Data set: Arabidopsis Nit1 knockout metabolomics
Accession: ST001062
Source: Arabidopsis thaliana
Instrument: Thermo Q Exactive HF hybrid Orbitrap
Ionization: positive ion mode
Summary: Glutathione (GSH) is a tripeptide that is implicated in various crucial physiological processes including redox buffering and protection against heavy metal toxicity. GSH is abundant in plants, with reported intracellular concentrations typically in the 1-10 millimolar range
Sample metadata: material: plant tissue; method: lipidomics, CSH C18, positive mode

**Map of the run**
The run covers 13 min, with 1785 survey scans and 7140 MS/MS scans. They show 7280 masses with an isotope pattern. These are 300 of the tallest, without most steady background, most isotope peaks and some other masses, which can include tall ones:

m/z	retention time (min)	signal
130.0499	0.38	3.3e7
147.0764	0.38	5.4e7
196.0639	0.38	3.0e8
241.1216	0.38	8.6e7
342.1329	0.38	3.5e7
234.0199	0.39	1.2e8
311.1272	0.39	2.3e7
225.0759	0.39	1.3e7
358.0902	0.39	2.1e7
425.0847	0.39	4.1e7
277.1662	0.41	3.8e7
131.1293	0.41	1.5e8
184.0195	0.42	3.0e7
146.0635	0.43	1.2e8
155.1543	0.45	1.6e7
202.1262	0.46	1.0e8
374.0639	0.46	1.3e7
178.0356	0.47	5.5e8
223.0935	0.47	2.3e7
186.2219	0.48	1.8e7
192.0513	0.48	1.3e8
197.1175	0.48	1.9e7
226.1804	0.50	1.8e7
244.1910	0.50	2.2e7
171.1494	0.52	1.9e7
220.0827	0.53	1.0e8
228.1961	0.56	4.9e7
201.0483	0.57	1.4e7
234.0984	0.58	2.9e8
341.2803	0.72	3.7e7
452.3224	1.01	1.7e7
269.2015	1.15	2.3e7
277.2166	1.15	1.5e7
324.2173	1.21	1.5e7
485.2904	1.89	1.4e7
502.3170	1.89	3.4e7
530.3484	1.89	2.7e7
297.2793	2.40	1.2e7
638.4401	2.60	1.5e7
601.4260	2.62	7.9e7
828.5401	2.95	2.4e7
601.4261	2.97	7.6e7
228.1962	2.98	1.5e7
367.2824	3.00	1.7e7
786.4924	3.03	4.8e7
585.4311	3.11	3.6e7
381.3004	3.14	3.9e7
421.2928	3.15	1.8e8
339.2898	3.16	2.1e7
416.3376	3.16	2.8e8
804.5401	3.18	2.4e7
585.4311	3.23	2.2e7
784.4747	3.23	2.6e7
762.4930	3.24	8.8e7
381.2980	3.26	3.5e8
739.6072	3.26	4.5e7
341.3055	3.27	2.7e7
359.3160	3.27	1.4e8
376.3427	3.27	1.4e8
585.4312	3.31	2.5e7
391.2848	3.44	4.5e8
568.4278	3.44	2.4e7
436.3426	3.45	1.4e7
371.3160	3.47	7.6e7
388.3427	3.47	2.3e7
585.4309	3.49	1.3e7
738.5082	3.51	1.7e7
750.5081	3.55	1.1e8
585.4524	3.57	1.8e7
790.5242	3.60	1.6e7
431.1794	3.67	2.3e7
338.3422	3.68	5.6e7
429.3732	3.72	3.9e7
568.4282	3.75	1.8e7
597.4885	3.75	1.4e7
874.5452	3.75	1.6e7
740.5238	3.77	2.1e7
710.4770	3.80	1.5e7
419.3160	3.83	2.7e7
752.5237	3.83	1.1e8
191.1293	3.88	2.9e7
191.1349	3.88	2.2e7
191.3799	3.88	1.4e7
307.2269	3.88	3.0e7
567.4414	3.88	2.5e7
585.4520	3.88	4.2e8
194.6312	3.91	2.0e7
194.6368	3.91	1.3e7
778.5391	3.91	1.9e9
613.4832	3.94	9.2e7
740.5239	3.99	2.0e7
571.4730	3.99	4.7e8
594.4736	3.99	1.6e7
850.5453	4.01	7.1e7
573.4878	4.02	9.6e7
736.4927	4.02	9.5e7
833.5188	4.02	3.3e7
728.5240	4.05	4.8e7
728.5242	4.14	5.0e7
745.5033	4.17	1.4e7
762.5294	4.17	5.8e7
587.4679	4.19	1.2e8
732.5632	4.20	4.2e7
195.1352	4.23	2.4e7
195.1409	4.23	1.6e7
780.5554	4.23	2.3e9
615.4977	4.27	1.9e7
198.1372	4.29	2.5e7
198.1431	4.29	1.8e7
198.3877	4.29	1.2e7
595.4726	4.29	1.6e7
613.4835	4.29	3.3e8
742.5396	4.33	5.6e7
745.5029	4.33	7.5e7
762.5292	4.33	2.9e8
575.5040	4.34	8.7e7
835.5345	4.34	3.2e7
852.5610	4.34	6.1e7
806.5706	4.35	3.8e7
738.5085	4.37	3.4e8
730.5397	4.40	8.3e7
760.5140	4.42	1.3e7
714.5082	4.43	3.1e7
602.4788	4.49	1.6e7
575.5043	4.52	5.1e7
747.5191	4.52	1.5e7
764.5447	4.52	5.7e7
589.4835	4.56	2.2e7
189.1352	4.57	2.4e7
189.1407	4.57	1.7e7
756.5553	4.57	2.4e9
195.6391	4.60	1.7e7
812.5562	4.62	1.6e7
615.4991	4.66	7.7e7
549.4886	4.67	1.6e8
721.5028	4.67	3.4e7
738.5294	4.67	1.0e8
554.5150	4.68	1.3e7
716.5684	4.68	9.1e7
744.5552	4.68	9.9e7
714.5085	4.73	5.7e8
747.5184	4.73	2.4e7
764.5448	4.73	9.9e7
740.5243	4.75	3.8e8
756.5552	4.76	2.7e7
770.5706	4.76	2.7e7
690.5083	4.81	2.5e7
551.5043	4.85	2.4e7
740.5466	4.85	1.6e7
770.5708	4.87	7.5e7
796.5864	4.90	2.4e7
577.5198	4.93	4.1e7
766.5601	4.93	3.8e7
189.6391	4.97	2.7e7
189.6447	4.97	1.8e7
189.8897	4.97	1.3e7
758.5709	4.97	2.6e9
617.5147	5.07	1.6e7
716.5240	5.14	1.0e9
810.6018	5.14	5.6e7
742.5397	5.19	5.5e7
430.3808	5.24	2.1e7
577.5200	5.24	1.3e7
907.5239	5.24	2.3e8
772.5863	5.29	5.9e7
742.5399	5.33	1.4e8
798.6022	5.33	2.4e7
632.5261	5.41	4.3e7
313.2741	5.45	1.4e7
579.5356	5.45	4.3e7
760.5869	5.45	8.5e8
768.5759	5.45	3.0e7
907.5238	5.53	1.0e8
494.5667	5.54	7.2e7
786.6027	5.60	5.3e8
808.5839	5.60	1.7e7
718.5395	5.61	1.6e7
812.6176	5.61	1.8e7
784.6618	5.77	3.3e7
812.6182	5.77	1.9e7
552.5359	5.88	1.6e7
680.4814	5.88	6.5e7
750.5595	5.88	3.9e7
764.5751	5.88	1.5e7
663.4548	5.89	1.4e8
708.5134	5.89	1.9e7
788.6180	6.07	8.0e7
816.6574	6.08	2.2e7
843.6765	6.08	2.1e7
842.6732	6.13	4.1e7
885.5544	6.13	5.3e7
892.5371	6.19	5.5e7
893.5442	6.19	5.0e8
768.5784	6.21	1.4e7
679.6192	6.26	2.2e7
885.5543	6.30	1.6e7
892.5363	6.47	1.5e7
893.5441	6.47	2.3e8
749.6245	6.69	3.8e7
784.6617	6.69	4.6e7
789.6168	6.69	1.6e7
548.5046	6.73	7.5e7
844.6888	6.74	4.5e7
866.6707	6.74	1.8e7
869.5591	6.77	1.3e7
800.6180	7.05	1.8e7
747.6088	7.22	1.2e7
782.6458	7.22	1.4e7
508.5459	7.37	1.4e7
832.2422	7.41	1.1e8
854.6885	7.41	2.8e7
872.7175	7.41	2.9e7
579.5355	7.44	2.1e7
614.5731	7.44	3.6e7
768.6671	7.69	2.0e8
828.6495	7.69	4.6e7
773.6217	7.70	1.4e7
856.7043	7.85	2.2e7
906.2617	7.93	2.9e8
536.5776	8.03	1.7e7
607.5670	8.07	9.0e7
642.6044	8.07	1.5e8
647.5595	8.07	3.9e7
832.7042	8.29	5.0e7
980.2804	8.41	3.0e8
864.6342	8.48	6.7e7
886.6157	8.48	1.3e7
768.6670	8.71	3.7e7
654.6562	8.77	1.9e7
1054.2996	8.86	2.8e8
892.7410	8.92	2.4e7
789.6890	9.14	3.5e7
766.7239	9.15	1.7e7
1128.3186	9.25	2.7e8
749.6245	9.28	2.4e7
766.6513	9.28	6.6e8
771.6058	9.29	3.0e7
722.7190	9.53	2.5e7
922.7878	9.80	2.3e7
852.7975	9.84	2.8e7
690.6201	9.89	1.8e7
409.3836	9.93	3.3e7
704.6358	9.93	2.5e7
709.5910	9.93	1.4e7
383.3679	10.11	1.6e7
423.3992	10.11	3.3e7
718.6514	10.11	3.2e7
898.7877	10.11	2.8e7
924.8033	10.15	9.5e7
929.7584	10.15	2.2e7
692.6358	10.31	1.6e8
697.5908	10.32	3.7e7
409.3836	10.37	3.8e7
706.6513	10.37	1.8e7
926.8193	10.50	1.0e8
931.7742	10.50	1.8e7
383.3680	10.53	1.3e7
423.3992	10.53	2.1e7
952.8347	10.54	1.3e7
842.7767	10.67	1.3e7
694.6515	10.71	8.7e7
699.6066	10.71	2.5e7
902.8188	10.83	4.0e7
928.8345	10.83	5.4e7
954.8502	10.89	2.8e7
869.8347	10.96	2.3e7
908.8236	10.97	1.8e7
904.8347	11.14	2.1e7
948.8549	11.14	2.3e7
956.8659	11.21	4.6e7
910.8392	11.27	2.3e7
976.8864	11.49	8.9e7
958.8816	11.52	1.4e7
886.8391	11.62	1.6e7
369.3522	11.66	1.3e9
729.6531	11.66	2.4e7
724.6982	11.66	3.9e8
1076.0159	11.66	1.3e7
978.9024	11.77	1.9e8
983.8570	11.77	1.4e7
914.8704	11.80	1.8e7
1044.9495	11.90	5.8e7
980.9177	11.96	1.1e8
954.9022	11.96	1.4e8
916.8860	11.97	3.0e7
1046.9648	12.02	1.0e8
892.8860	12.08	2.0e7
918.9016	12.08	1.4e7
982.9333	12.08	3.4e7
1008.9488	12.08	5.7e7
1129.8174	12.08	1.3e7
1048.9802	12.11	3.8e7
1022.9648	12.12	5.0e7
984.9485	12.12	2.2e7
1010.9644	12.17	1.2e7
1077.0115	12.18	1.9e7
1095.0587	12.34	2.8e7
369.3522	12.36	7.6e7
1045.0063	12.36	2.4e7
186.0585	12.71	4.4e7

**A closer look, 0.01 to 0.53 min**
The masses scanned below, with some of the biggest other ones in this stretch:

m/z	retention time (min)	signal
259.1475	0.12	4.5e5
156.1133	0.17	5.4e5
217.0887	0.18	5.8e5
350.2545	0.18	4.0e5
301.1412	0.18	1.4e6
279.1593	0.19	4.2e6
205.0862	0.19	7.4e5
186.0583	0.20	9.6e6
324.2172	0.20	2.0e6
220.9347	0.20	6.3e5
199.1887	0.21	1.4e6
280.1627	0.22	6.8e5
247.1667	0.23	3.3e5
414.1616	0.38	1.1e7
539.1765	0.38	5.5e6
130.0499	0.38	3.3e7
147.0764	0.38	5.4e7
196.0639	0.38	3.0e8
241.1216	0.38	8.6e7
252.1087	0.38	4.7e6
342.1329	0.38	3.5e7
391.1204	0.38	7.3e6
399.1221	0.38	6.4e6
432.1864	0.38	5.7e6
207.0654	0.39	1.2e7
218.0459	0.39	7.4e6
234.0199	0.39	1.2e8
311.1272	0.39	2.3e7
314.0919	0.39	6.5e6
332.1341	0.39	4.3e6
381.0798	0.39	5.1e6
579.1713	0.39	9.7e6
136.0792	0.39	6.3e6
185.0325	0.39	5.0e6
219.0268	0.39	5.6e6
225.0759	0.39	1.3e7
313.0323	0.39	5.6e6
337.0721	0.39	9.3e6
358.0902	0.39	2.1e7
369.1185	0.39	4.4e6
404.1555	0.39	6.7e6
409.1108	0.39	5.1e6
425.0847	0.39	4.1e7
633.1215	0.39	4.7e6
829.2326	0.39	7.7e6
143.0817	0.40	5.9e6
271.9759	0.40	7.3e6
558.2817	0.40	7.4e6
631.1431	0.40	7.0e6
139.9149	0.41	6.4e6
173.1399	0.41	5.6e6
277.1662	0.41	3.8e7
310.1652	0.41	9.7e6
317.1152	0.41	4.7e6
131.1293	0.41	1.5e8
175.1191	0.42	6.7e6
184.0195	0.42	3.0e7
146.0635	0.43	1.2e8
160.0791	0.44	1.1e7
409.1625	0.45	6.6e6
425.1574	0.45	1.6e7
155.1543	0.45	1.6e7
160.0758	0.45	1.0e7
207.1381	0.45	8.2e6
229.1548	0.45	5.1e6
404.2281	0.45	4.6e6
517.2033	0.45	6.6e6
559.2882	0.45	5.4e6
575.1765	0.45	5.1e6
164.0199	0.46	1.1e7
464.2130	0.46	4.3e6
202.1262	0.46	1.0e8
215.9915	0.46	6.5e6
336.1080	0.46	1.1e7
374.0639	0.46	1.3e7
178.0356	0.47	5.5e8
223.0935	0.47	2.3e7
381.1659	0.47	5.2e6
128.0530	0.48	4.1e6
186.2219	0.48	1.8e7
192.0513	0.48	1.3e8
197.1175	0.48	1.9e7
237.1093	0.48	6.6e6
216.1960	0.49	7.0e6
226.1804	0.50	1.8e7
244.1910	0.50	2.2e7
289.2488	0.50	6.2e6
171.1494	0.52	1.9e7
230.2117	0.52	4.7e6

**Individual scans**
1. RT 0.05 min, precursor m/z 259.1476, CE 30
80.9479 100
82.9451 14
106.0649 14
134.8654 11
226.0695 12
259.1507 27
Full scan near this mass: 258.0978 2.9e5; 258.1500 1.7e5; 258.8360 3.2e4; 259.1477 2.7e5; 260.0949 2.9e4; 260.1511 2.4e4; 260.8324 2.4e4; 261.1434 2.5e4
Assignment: Best ion formula, uncertain: C12H23N2O2S+. This ion alone may not settle the call.

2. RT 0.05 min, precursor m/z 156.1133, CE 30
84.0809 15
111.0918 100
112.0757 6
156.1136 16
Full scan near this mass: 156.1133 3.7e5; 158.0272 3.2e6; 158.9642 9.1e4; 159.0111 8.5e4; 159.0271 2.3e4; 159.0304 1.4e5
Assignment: C7H14N3O+; most likely C7H13N3O as [M+H]+. No structure assigned. (p = 0.71). Likely class: Carboxylic acids and derivatives.
Peak formulas, by exact mass:
  m/z 84.0809 C5H10N+ (loss of C2H4N2O)
  m/z 111.0918 C6H11N2+ (loss of CH3NO)
  m/z 112.0757 C6H10NO+ (loss of CH4N2)
  m/z 156.1136 C7H14N3O+ (precursor)

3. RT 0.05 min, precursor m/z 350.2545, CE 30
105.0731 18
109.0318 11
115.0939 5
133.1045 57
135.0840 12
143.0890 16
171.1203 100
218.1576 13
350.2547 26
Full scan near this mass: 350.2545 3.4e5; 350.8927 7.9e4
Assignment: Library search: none. Tentative formulas, best first: C18H40NOS2+ 0.11.

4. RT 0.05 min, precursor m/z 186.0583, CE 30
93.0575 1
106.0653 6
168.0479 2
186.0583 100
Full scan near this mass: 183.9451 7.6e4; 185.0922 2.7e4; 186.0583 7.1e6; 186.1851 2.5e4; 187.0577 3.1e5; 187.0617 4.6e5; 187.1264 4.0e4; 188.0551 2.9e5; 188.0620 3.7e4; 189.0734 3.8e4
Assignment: Best ion formula, uncertain: C8H12NO2S+. The call may need more than this one scan. (p = 0.58).
Peak formulas, by exact mass:
  m/z 93.0575 C6H7N+•
  m/z 106.0653 C7H8N+ (loss of CH4O2S)
  m/z 168.0479 C8H10NOS+ (loss of H2O)
  m/z 186.0583 C8H12NO2S+ (precursor)

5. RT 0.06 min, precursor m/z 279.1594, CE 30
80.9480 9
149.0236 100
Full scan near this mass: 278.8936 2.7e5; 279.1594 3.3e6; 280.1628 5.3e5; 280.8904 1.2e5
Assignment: C16H23O4+; most likely C16H22O4 as [M+H]+. No structure assigned. (p = 0.72). Likely class: Benzene and substituted derivatives.
Peak formulas, by exact mass:
  m/z 149.0236 C8H5O3+
Chance of each structure for C16H22O4 [M+H]+:
  Dibutyl phthalate, CCCCOC(=O)c1ccccc1C(=O)OCCCC 44%
  Diisobutyl phthalate, CC(C)COC(=O)c1ccccc1C(=O)OCC(C)C 7%
  Octyl hydrogen phthalate, CCCCCCCCOC(=O)c1ccccc1C(=O)O 5%
  Butyl isobutyl phthalate, CCCCOC(=O)c1ccccc1C(=O)OCC(C)C 4%
  other 40%

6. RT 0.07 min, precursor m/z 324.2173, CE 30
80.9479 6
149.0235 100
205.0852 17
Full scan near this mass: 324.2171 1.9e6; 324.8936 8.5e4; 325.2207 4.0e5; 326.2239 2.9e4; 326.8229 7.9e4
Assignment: C18H30NO4+; most likely C18H26O4 as [M+NH4]+. No structure assigned. (p = 0.97). Likely class: Benzene and substituted derivatives.
Peak formulas, by exact mass:
  m/z 149.0235 C8H5O3+
Chance of each structure for C18H26O4 [M+NH4]+:
  1-O-butyl 2-O-hexyl benzene-1,2-dicarboxylate, CCCCCCOC(=O)c1ccccc1C(=O)OCCCC 12%
  other 88%

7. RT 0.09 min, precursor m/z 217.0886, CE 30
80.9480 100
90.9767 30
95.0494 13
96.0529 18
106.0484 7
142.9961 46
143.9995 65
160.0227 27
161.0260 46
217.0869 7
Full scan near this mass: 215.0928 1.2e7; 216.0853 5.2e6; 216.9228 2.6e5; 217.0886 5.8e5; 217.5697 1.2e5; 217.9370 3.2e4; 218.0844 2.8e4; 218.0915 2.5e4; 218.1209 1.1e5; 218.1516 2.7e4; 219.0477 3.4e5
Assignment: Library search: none. Formula: undetermined. Precursor loses C4H8 to 161.0260. Low-mass fragments fit 95.0494 C6H7O+.

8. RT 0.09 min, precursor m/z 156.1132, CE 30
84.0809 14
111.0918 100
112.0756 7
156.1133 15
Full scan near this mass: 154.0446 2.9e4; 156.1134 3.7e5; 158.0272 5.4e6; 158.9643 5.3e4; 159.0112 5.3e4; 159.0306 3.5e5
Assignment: C7H14N3O+; most likely C7H13N3O as [M+H]+. No structure assigned. (p = 0.71). Likely class: Carboxylic acids and derivatives.
Peak formulas, by exact mass:
  m/z 84.0809 C5H10N+ (loss of C2H4N2O)
  m/z 111.0918 C6H11N2+ (loss of CH3NO)
  m/z 112.0756 C6H10NO+ (loss of CH4N2)
  m/z 156.1133 C7H14N3O+ (precursor)

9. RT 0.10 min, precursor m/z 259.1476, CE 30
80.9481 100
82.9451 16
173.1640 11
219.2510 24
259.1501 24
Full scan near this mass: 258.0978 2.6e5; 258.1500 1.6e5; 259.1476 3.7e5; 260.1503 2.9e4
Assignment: Best ion formula, uncertain: C12H23N2O2S+. This ion alone may not settle the call.

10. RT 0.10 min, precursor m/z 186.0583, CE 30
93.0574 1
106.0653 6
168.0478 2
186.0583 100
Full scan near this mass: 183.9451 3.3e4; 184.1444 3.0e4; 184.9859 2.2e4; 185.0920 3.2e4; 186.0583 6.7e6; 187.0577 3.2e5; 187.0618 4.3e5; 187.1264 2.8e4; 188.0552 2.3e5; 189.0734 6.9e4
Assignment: Best ion formula, uncertain: C8H12NO2S+. The call may need more than this one scan. (p = 0.59).
Peak formulas, by exact mass:
  m/z 93.0574 C6H7N+•
  m/z 106.0653 C7H8N+ (loss of CH4O2S)
  m/z 168.0478 C8H10NOS+ (loss of H2O)
  m/z 186.0583 C8H12NO2S+ (precursor)

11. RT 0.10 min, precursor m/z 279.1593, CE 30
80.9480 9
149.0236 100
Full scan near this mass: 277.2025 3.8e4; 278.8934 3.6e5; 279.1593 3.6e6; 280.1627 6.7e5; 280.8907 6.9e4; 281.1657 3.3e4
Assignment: C16H23O4+; most likely C16H22O4 as [M+H]+. No structure assigned. (p = 0.76). Likely class: Benzene and substituted derivatives.
Peak formulas, by exact mass:
  m/z 149.0236 C8H5O3+
Chance of each structure for C16H22O4 [M+H]+:
  Dibutyl phthalate, CCCCOC(=O)c1ccccc1C(=O)OCCCC 44%
  Diisobutyl phthalate, CC(C)COC(=O)c1ccccc1C(=O)OCC(C)C 8%
  Octyl hydrogen phthalate, CCCCCCCCOC(=O)c1ccccc1C(=O)O 5%
  Butyl isobutyl phthalate, CCCCOC(=O)c1ccccc1C(=O)OCC(C)C 3%
  other 40%

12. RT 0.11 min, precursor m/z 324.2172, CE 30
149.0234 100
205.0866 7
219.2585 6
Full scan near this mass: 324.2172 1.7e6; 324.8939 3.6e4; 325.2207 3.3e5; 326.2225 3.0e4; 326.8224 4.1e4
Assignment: C18H30NO4+; most likely C18H26O4 as [M+NH4]+. No structure assigned. (p = 0.97). Likely class: Benzene and substituted derivatives.
Peak formulas, by exact mass:
  m/z 149.0234 C8H5O3+
Chance of each structure for C18H26O4 [M+NH4]+:
  1-O-butyl 2-O-hexyl benzene-1,2-dicarboxylate, CCCCCCOC(=O)c1ccccc1C(=O)OCCCC 12%
  other 88%

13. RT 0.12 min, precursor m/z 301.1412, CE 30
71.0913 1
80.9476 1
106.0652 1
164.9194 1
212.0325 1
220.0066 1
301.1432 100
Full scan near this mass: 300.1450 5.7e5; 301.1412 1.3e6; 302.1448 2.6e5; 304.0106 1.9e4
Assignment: Composition C16H22NaO4+; not identified further. This ion alone may not settle the call.

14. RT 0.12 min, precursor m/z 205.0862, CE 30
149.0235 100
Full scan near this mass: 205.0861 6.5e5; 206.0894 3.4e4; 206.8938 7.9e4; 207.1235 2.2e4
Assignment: Best ion formula, uncertain: C12H13O3+. (p = 0.90).
Peak formulas, by exact mass:
  m/z 149.0235 C8H5O3+ (loss of C4H8)

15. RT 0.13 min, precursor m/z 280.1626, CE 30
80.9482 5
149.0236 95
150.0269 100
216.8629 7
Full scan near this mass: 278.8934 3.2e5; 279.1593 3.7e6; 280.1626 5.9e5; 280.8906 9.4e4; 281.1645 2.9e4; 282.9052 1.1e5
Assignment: Composition C16H23O4+; not identified further. The selected precursor is its M+1 isotope peak.

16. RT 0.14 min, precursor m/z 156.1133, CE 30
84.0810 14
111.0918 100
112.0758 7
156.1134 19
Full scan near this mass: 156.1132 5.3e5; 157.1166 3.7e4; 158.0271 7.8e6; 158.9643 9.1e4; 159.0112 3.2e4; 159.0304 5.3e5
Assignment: C7H14N3O+; most likely C7H13N3O as [M+H]+. No structure assigned. (p = 0.71). Likely class: Carboxylic acids and derivatives.
Peak formulas, by exact mass:
  m/z 84.0810 C5H10N+ (loss of C2H4N2O)
  m/z 111.0918 C6H11N2+ (loss of CH3NO)
  m/z 112.0758 C6H10NO+ (loss of CH4N2)
  m/z 156.1134 C7H14N3O+ (precursor)

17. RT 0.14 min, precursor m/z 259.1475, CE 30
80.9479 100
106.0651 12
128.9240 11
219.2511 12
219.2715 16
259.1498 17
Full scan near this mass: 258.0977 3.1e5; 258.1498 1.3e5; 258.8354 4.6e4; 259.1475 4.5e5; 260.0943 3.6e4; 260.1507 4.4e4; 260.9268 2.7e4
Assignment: Best ion formula, uncertain: C12H23N2O2S+. This ion alone may not settle the call.

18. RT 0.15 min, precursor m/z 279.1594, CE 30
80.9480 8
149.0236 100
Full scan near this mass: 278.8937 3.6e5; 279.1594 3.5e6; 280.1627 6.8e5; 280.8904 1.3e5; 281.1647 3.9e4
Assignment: C16H23O4+; most likely C16H22O4 as [M+H]+. No structure assigned. (p = 0.76). Likely class: Benzene and substituted derivatives.
Peak formulas, by exact mass:
  m/z 149.0236 C8H5O3+
Chance of each structure for C16H22O4 [M+H]+:
  Dibutyl phthalate, CCCCOC(=O)c1ccccc1C(=O)OCCCC 44%
  Diisobutyl phthalate, CC(C)COC(=O)c1ccccc1C(=O)OCC(C)C 8%
  Octyl hydrogen phthalate, CCCCCCCCOC(=O)c1ccccc1C(=O)O 5%
  other 43%

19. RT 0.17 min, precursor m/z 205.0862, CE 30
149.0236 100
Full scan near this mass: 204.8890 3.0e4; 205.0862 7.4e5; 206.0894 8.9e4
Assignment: Composition C12H13O3+; not identified further. (p = 0.96).
Peak formulas, by exact mass:
  m/z 149.0236 C8H5O3+ (loss of C4H8)

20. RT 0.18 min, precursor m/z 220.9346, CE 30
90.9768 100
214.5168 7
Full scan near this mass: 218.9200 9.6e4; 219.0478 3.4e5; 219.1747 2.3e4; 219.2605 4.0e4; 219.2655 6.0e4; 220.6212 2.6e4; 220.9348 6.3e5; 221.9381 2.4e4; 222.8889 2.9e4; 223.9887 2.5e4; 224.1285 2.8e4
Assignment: Reads as inorganic or metal-containing ion. (p = 0.80)

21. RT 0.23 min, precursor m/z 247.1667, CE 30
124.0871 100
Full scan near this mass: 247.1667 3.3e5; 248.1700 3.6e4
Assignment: Best ion formula, uncertain: C12H19N6+. (p = 0.74).
Peak formulas, by exact mass:
  m/z 124.0871 C6H10N3+

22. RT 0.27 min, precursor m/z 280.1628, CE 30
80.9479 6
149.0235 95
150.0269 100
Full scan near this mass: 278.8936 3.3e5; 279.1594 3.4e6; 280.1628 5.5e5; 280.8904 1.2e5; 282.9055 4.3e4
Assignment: Composition C16H23O4+; not identified further. The selected precursor is its M+1 isotope peak.

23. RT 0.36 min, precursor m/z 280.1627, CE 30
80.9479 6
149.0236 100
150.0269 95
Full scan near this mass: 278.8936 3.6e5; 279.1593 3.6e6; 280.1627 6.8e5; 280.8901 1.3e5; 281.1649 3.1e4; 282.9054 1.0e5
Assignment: Tentatively Dibutyl phthalate, CCCCOC(=O)c1ccccc1C(=O)OCCCC or a related isomer (C16H22O4, [M+H]+). (p = 0.54) Likely class: Benzene and substituted derivatives. The selected precursor is its M+1 isotope peak.

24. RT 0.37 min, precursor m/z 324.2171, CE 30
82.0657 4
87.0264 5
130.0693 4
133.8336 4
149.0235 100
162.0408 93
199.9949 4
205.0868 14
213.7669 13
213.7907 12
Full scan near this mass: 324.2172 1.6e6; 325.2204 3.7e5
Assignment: Tentatively 2-O-(3-methylbutyl) 1-O-pentyl benzene-1,2-dicarboxylate, CCCCCOC(=O)c1ccccc1C(=O)OCCC(C)C or a related isomer (C18H26O4, [M+NH4]+). Much of the strong signal is not assigned to this ion.

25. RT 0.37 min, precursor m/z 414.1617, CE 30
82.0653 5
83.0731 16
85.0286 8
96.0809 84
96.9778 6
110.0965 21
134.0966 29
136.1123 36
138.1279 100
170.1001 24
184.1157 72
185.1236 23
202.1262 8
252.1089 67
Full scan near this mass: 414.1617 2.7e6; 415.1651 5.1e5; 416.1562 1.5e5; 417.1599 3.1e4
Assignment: C16H32NO7S2+; most likely C16H31NO7S2 as [M+H]+. No structure assigned. (p = 0.76). Likely class: Organooxygen compounds.
Peak formulas, by exact mass:
  m/z 82.0653 C5H8N+
  m/z 85.0286 C4H5O2+
  m/z 96.0809 C6H10N+
  m/z 96.9778 CH5OS2+
  m/z 110.0965 C7H12N+
  m/z 134.0966 C9H12N+
  m/z 136.1123 C9H14N+
  m/z 138.1279 C9H16N+
  m/z 170.1001 C9H16NS+
  m/z 184.1157 C10H18NS+
  m/z 202.1262 C10H20NOS+
  m/z 252.1089 C10H22NO2S2+
Chance of each structure for C16H31NO7S2 [M+H]+:
  CS(=O)CCCCCCCCC(=NO)SC1OC(CO)C(O)C(O)C1O 15%
  other 85%

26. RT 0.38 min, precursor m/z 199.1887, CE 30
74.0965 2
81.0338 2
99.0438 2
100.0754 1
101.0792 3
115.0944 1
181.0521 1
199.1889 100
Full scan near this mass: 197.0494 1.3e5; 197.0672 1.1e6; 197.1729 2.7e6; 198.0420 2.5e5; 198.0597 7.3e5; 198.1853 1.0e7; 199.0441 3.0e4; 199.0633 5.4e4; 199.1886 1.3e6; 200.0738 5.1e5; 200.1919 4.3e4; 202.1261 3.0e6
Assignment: Composition C12H24NO+; not identified further. The selected precursor is its M+1 isotope peak.

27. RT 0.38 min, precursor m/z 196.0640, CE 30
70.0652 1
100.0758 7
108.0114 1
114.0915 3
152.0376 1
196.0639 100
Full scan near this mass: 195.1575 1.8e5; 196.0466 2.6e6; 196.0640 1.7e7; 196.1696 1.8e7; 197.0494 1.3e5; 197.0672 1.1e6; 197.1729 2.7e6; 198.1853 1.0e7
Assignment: MES, C6H13NO4S, [M+H]+, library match (level 2). SMILES O=S(=O)(O)CCN1CCOCC1. Class: Organoheterocyclic compounds > Oxazinanes.
Peak formulas, by exact mass:
  m/z 70.0652 C4H8N+
  m/z 100.0758 C5H10NO+ methylene-morpholinium
  m/z 108.0114 C2H6NO2S+ (loss of C4H8O2)
  m/z 114.0915 C6H12NO+ (piece *CCN1CCOCC1)
  m/z 152.0376 C4H10NO3S+ (loss of C2H4O)
  m/z 196.0639 C6H14NO4S+ (precursor)

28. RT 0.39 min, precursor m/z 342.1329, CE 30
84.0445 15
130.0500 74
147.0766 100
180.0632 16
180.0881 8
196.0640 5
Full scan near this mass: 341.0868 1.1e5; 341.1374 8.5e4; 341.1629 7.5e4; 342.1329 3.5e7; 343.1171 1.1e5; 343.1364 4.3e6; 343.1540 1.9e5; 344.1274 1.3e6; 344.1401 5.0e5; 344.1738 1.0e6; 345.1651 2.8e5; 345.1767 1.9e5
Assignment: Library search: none. Tentative formulas, best first: C13H21N5O4P+ 0.25. Low-mass fragments fit 147.0766 C5H11N2O3+, 130.0500 C5H8NO3+, 84.0445 C4H6NO+.

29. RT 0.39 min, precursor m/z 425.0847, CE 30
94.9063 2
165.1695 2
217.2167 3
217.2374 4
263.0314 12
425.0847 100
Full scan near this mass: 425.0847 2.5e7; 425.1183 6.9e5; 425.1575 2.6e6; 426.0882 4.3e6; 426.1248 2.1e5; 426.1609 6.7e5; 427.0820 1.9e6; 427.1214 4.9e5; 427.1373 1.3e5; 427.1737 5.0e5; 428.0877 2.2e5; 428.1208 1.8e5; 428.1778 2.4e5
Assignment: Best ion formula, uncertain: C20H18NaO9+. (p = 0.70).
Peak formulas, by exact mass:
  m/z 263.0314 C14H8NaO4+
  m/z 425.0847 C20H18NaO9+ (precursor)
Chance of each structure for C20H18O9 [M+Na]+:
  Alizarin-2-glucopyranoside, O=C1c2ccccc2C(=O)c2c1ccc(OC1OC(CO)C(O)C(O)C1O)c2O 19%
  O=C1c2cccc(O)c2C(=O)c2c(OC3OC(CO)C(O)C(O)C3O)cccc21 6%
  other 75%

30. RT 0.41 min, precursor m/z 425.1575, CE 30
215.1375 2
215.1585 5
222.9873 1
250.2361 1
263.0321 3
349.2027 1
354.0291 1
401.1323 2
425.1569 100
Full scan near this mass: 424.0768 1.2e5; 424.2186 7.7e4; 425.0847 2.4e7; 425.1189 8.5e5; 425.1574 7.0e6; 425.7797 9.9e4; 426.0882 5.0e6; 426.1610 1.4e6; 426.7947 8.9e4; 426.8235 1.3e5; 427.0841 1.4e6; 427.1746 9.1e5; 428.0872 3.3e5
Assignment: Best ion formula, uncertain: C22H26NaO7+. A better scan would help confirm this. The spectrum may be mixed.

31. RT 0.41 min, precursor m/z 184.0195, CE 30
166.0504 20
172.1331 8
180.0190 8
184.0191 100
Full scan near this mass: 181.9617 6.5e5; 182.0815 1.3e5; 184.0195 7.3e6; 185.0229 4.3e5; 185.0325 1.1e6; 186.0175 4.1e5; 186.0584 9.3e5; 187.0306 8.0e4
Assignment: Composition C6H11KNOS+; not identified further. This ion alone may not settle the call.

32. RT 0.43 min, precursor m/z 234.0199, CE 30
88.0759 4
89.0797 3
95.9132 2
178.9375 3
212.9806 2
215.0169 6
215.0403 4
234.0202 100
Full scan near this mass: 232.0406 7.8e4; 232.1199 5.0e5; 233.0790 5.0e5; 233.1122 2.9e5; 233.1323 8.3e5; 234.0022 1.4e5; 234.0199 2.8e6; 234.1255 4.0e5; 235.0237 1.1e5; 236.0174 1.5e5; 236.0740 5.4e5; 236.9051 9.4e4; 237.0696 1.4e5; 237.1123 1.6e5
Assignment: Elutes with scan 27, and the two masses fit one molecule, C6H13NO4S, as [M+H]+ there and [M+K]+ here. That would make the ion C6H13KNO4S+.

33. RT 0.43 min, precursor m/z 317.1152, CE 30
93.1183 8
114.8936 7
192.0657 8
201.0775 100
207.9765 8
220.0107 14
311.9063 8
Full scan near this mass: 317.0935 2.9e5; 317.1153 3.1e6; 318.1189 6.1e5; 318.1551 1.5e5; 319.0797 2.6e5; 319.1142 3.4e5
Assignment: Composition C16H22KO4+; not identified further. This ion alone may not settle the call.

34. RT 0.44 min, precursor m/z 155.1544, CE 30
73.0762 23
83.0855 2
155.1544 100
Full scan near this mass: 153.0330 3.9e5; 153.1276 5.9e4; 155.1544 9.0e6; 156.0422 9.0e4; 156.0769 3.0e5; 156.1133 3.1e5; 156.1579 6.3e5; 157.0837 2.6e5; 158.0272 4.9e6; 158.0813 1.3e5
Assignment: C9H19N2+; most likely C9H18N2 as [M+H]+. No structure assigned. (p = 0.82). Likely class: Organonitrogen compounds.
Peak formulas, by exact mass:
  m/z 73.0762 C3H9N2+ (loss of C6H10)
  m/z 83.0855 C6H11+ (loss of C3H8N2)
  m/z 155.1544 C9H19N2+ (precursor)

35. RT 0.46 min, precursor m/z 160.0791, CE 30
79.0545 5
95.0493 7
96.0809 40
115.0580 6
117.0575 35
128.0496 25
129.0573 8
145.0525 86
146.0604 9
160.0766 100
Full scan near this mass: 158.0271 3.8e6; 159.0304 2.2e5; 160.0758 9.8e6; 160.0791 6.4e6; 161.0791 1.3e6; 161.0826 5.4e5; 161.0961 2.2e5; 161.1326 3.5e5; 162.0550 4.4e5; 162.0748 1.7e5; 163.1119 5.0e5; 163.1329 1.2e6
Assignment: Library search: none. Formula: undetermined. Low-mass fragments fit 96.0809 C6H10N+. The spectrum may be mixed.

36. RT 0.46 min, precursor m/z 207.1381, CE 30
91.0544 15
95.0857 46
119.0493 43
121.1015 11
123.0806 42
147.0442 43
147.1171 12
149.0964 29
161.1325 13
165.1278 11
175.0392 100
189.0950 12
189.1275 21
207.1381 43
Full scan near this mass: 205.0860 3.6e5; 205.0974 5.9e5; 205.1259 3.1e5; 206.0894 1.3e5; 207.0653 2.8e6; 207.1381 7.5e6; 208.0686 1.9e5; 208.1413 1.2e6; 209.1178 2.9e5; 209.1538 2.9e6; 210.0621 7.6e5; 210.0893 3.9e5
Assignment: Composition C13H19O2+; not identified further. (p = 0.98).
Peak formulas, by exact mass:
  m/z 91.0544 C7H7+
  m/z 95.0857 C7H11+
  m/z 119.0493 C8H7O+ (loss of C5H12O)
  m/z 123.0806 C8H11O+ (loss of C5H8O)
  m/z 147.1171 C11H15+ (loss of C2H4O2)
  m/z 149.0964 C10H13O+ (loss of C3H6O)
  m/z 161.1325 C12H17+ (loss of CH2O2)
  m/z 165.1278 C11H17O+ (loss of C2H2O)
  m/z 189.1275 C13H17O+ (loss of H2O)
  m/z 207.1381 C13H19O2+ (precursor)
Chance of each structure for C13H18O2 [M+H]+:
  3,5,5-trimethyl-4-[(E)-3-oxobut-1-enyl]cyclohex-2-en-1-one, CC(=O)C=CC1C(C)=CC(=O)CC1(C)C 8%
  4-Oxo-b-ionone, CC(=O)C=CC1=C(C)C(=O)CCC1(C)C 3%
  other 89%

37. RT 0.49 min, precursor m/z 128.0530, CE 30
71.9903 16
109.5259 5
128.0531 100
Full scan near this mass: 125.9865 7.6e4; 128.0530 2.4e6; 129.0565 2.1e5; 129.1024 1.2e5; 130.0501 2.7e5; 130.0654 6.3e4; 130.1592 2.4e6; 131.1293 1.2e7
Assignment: Composition C6H10NS+; not identified further. Possibly formed in the source. (p = 0.96).
Peak formulas, by exact mass:
  m/z 71.9903 C2H2NS+ (loss of C4H8)
  m/z 128.0531 C6H10NS+ (precursor)

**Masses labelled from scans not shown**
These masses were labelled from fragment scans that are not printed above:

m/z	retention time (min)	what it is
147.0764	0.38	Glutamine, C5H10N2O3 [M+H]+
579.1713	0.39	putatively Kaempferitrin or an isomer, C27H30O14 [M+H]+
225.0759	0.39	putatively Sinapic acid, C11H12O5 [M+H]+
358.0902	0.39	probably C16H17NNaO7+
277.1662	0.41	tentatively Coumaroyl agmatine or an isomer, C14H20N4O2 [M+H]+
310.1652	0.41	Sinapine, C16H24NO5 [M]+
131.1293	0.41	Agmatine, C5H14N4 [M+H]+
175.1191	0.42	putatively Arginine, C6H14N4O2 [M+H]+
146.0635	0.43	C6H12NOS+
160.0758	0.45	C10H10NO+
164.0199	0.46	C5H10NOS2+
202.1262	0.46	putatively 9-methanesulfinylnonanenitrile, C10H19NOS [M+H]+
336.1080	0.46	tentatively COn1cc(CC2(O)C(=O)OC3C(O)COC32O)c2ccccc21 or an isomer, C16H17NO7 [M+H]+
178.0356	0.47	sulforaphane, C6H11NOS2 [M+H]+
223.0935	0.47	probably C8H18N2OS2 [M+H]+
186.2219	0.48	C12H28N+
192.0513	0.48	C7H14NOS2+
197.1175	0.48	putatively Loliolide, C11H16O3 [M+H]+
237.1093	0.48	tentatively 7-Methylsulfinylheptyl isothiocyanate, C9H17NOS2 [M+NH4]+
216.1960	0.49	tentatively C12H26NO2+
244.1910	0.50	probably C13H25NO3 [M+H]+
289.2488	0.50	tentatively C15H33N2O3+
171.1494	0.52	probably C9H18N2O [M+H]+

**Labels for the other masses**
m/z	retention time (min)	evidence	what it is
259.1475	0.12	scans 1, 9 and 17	tentatively C12H23N2O2S+
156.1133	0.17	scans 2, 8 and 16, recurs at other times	probably C7H13N3O [M+H]+ (perhaps background, or a peak's tail)
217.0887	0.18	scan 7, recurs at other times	unknown (perhaps background, or a peak's tail)
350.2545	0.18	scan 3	unknown
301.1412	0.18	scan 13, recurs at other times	probably C16H22NaO4+ (perhaps background, or a peak's tail)
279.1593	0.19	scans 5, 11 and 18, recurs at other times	probably C16H22O4 [M+H]+ (perhaps background, or a peak's tail)
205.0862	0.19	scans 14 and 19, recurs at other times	tentatively C12H13O3+ (perhaps background, or a peak's tail)
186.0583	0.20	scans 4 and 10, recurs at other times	tentatively C8H12NO2S+ (perhaps background, or a peak's tail)
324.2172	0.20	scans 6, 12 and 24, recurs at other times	tentatively 2-O-(3-methylbutyl) 1-O-pentyl benzene-1,2-dicarboxylate or an isomer, C18H26O4 [M+NH4]+ (the spectrum may be mixed), usually a lab contaminant (perhaps background, or a peak's tail)
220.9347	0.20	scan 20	probably an inorganic or metal-containing ion
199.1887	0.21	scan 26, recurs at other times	perhaps an isotope peak of C12H24NO+ (perhaps background, or a peak's tail)
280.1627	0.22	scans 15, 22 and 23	perhaps an isotope peak of C16H23O4+
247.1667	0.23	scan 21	tentatively C12H19N6+
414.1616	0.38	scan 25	probably C16H31NO7S2 [M+H]+
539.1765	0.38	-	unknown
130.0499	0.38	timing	probably [M+H-NH3]+ of the molecule that gives 147.0764 (Glutamine)
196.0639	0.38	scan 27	putatively MES, C6H13NO4S [M+H]+, usually a lab contaminant
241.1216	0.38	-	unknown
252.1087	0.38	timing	probably an in-source fragment of the molecule that gives 414.1616 (C16H31NO7S2)
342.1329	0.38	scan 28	unknown
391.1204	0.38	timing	probably [2M+H]+ of the molecule that gives 196.0639 (putatively MES), usually a lab contaminant
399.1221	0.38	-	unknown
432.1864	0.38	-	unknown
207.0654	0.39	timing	probably [M+H-H2O]+ of the molecule that gives 225.0759 (putatively Sinapic acid)
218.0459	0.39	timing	probably [M+Na]+ of the molecule that gives 196.0639 (putatively MES), usually a lab contaminant
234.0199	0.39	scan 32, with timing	probably [M+K]+ of the molecule that gives 196.0639 (putatively MES), usually a lab contaminant
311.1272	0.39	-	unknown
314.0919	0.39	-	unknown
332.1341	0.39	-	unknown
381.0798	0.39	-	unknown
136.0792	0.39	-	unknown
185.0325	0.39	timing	probably [M+K]+ of the molecule that gives 147.0764 (Glutamine)
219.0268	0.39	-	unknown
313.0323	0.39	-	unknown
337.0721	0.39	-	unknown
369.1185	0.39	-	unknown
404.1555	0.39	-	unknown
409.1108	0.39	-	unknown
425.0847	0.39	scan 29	tentatively C20H18NaO9+
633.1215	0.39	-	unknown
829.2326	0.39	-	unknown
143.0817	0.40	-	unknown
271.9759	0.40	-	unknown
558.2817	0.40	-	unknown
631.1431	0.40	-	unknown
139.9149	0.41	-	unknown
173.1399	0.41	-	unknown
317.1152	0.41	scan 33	probably C16H22KO4+
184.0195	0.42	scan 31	probably C6H11KNOS+
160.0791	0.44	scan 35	unknown
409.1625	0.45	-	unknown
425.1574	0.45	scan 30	tentatively C22H26NaO7+ (the spectrum may be mixed)
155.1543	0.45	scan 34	probably C9H18N2 [M+H]+
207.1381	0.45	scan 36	C13H19O2+
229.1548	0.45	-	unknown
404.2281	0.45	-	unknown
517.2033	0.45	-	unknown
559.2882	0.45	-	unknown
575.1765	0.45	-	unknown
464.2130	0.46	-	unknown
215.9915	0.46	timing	probably [M+K]+ of the molecule that gives 178.0356 (sulforaphane)
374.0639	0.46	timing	probably [M+K]+ of the molecule that gives 336.1080 (tentatively COn1cc(CC2(O)C(=O)OC3C(O)COC32O)c2ccccc21 or an isomer)
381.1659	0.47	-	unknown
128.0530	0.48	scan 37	probably C6H10NS+
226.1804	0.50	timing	probably [M+H-H2O]+ of the molecule that gives 244.1910 (C13H25NO3)
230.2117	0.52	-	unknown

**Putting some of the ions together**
- At 0.38 min, 2 masses probably come from one molecule, C16H31NO7S2: 414.1616 [M+H]+ and 252.1087 fragment.
- At 0.38 min, 4 masses probably come from one molecule, putatively MES (C6H13NO4S), usually a lab contaminant: 196.0639 [M+H]+, 218.0459 [M+Na]+, 234.0199 [M+K]+ and 391.1204 [2M+H]+.
- At 0.38 min, 3 masses probably come from one molecule, Glutamine (C5H10N2O3): 147.0764 [M+H]+, 185.0325 [M+K]+ and 130.0499 [M+H-NH3]+.
- At 0.39 min, 2 masses probably come from one molecule, putatively Sinapic acid (C11H12O5): 225.0759 [M+H]+ and 207.0654 [M+H-H2O]+.
- At 0.46 min, 2 masses probably come from one molecule, tentatively COn1cc(CC2(O)C(=O)OC3C(O)COC32O)c2ccccc21 or an isomer (C16H17NO7): 336.1080 [M+H]+ and 374.0639 [M+K]+.
- At 0.47 min, 2 masses probably come from one molecule, sulforaphane (C6H11NOS2): 178.0356 [M+H]+ and 215.9915 [M+K]+.
- At 0.50 min, 2 masses probably come from one molecule, C13H25NO3: 244.1910 [M+H]+ and 226.1804 [M+H-H2O]+.